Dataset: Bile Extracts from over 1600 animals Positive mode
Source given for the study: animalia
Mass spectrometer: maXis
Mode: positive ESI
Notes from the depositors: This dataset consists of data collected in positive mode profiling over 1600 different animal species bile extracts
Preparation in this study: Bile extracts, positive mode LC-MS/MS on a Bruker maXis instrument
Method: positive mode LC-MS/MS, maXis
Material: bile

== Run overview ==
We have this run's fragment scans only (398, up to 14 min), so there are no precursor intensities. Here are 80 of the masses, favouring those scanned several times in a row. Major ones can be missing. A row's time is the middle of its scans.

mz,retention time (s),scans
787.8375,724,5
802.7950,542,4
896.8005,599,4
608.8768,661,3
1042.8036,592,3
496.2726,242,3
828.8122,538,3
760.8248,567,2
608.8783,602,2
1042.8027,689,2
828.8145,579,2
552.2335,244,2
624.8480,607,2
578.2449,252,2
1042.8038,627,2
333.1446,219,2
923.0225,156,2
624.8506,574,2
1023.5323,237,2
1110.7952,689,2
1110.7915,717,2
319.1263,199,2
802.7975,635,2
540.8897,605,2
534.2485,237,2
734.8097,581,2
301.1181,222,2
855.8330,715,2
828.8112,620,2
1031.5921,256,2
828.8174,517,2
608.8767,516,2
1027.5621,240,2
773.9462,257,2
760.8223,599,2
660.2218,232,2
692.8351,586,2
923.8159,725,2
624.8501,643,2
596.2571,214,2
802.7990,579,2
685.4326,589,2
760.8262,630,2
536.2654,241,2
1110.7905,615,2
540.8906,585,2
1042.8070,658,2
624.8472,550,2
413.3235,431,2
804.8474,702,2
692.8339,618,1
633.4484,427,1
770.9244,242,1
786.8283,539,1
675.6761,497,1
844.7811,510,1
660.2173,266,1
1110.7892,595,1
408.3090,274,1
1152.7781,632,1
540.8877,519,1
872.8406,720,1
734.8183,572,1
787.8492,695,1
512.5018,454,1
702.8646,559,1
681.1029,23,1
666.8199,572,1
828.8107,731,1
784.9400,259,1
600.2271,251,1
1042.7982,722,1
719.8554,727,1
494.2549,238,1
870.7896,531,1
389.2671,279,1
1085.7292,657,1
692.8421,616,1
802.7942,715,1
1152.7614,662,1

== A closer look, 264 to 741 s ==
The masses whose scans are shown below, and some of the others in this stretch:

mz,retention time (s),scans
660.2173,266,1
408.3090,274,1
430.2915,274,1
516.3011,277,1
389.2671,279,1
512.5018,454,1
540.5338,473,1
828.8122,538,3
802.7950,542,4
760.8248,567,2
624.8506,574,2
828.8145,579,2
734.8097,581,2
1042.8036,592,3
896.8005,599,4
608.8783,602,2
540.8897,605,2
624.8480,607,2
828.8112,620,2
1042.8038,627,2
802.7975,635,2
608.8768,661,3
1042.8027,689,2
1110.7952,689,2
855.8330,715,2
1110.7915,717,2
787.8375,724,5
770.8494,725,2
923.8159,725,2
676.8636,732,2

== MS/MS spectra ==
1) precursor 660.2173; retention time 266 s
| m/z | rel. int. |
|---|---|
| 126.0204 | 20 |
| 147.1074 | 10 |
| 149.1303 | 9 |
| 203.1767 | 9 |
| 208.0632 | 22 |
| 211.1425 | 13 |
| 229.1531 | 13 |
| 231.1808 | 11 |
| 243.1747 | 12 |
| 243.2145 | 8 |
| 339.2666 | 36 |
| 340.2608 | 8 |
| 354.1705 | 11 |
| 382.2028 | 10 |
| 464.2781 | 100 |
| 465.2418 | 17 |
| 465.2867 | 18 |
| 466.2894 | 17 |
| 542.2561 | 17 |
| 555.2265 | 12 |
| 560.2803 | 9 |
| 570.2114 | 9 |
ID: Assigned ions: 339.2666 C24H35O+, 208.0632 C7H14NO4S+, 126.0204 C2H8NO3S+. Likely formula C26H45NO12S3 ([M+H]+, ion C26H46NO12S3+). Estimated probability 0.82. Likely class: Steroids and steroid derivatives.
Possible structures for C26H45NO12S3 [M+H]+ (probability):
  0.10 CC(CCC(=O)NCCS(=O)(=O)O)C1CCC2C3CCC4CC(OS(=O)(=O)O)CCC4(C)C3CC(OS(=O)(=O)O)C12C (in silico)
  0.04 CC(CCC(=O)NCCS(=O)(=O)O)C1CCC2C3CCC4CC(OS(=O)(=O)O)C(OS(=O)(=O)O)CC4(C)C3CCC12C
  0.03 CC(CCC(=O)NCCS(=O)(=O)O)C1CCC2C3C(OS(=O)(=O)O)CC4CC(OS(=O)(=O)O)CCC4(C)C3CCC12C (in silico)
  0.83 none of these

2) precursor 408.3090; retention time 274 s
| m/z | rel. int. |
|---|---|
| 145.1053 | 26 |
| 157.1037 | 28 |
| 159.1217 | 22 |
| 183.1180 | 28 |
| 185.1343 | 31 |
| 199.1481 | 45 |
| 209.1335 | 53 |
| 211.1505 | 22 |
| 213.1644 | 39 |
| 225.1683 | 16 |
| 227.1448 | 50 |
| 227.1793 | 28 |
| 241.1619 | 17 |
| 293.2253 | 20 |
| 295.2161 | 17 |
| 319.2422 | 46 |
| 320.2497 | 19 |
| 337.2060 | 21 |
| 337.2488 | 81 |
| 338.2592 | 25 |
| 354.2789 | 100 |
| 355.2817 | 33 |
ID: Likely formula C24H41NO4 ([M+H]+, ion C24H42NO4+). Estimated probability 0.87. Likely class: Steroids and steroid derivatives.
Possible structures for C24H41NO4 [M+H]+ (probability):
  0.45 CC(CCC(N)=O)C1CCC2C3C(O)CC4CC(O)CCC4(C)C3CC(O)C12C
  0.05 CC(CCC(=O)O)C1CCC2C3C(O)CC4CC(N)CCC4(C)C3CC(O)C12C
  0.50 none of these

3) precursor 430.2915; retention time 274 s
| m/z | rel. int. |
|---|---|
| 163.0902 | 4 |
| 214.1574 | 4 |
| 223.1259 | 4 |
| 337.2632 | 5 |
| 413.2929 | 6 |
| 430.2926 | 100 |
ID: Elutes with scan 2, and together they fit one molecule, C24H41NO4, as [M+H]+ there and [M+Na]+ here. Without that clue: Best ion formula, uncertain: C26H40NO4+. A better scan would help confirm this. Estimated probability 0.74.

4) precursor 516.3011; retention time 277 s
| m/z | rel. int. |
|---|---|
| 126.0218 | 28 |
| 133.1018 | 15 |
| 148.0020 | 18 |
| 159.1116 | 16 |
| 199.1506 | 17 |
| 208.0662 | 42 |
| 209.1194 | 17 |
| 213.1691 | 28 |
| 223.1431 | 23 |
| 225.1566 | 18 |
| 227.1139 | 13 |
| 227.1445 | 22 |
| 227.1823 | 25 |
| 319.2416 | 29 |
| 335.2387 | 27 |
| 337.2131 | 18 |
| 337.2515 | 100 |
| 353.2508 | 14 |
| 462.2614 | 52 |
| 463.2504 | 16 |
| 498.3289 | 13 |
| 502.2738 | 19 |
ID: Fragment formulas: 337.2515 C24H33O+, 337.2131 C23H29O2+, 319.2416 C24H31+, 227.1823 C14H27S+, 199.1506 C12H23S+, 126.0218 C2H8NO3S+. [M+H]+ of C26H45NO7S: Taurocholic acid, CC(CCC(=O)NCCS(=O)(=O)O)C1CCC2C3C(O)CC4CC(O)CCC4(C)C3CC(O)C12C, or an isomer much like it. Estimated probability 0.93. Likely class: Steroids and steroid derivatives.
Possible structures for C26H45NO7S [M+H]+ (probability):
  0.48 Taurocholic acid, CC(CCC(=O)NCCS(=O)(=O)O)C1CCC2C3C(O)CC4CC(O)CCC4(C)C3CC(O)C12C
  0.07 CC(CCC(=O)NCCS(=O)(=O)O)C1CCC2C3(O)CCC4CC(O)CCC4(C)C3CC(O)C12C
  0.45 none of these

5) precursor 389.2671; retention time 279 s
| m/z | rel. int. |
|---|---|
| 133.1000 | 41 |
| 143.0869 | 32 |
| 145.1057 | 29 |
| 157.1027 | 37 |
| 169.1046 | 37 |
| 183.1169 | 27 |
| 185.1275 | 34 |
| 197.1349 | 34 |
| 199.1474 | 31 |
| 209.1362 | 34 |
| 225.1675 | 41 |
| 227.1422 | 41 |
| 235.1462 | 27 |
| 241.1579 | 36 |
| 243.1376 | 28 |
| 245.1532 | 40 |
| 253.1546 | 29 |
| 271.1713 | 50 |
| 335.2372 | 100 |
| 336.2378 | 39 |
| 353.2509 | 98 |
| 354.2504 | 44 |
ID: Precursor loses 3 H2O to 335.2372. Assigned ions: 335.2372 C24H31O+, 271.1713 C18H23O2+, 227.1422 C16H19O+, 133.1000 C10H13+. The ion is C24H37O4+.

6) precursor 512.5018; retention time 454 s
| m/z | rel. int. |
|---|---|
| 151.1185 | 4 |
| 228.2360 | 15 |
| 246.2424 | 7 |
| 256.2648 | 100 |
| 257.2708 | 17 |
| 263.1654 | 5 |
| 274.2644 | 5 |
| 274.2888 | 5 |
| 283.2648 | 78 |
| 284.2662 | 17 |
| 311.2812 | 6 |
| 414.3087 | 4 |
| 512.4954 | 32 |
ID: The ion is C32H66NO3+. Estimated probability 0.99.

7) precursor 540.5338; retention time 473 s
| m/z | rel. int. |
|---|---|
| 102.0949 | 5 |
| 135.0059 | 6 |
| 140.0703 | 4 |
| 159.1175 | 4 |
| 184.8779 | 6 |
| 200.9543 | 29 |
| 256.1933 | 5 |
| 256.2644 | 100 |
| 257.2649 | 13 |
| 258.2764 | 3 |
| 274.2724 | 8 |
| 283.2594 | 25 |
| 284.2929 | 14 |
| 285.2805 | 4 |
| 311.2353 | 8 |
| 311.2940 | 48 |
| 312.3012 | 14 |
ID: Peaks explained: 311.2940 C20H39O2+, 256.2644 C16H34NO+. The ion is C34H70NO3+. Estimated probability 0.99.

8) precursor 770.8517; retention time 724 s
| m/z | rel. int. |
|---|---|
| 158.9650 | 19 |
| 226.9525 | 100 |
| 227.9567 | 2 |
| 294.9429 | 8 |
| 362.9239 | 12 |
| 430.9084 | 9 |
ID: Reads as salt cluster ion. Estimated probability 0.90.

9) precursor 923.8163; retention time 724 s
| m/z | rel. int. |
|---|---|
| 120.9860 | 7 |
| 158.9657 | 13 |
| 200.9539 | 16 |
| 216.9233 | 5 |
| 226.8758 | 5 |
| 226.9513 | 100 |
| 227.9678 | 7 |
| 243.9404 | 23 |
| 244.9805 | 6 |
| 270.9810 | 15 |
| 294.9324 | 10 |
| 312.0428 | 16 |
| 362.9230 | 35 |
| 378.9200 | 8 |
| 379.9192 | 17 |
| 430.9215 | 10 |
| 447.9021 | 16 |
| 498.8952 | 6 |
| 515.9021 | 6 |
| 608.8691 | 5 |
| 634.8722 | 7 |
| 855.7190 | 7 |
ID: Likely salt cluster ion: C13H16NO24Na12K2+. A better scan would help confirm this. Estimated probability 0.74.

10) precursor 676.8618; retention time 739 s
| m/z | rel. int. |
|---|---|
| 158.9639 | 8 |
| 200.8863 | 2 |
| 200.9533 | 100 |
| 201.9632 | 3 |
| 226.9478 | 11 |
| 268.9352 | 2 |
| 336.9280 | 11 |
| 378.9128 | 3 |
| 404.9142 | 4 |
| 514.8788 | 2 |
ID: Reads as inorganic or metal-containing ion. Estimated probability 0.80.

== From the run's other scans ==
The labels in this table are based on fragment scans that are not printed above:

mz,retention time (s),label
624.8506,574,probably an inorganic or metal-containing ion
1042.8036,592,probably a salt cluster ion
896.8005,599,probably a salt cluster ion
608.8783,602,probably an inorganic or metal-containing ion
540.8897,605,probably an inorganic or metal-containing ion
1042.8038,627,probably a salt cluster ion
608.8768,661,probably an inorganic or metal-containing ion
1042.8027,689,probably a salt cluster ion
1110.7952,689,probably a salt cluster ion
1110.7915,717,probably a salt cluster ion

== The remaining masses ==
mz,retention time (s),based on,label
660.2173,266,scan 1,probably C26H45NO12S3 [M+H]+
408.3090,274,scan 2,probably C24H41NO4 [M+H]+
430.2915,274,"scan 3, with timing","tentatively C26H40NO4+, though it may just be [M+Na]+ of the molecule that gives 408.3090 (C24H41NO4)"
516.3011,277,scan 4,"Taurocholic acid or an isomer, C26H45NO7S [M+H]+"
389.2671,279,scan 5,probably C24H37O4+
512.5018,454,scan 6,C32H66NO3+
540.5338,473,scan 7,C34H70NO3+
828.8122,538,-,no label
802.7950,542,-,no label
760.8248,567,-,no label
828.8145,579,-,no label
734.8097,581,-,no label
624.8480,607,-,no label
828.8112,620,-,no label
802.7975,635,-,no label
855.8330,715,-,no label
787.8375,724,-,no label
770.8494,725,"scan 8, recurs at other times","probably a salt cluster ion (perhaps background, or a peak's tail)"
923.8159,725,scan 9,probably a salt cluster ion
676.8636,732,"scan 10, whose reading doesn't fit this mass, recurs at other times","no label (perhaps background, or a peak's tail)"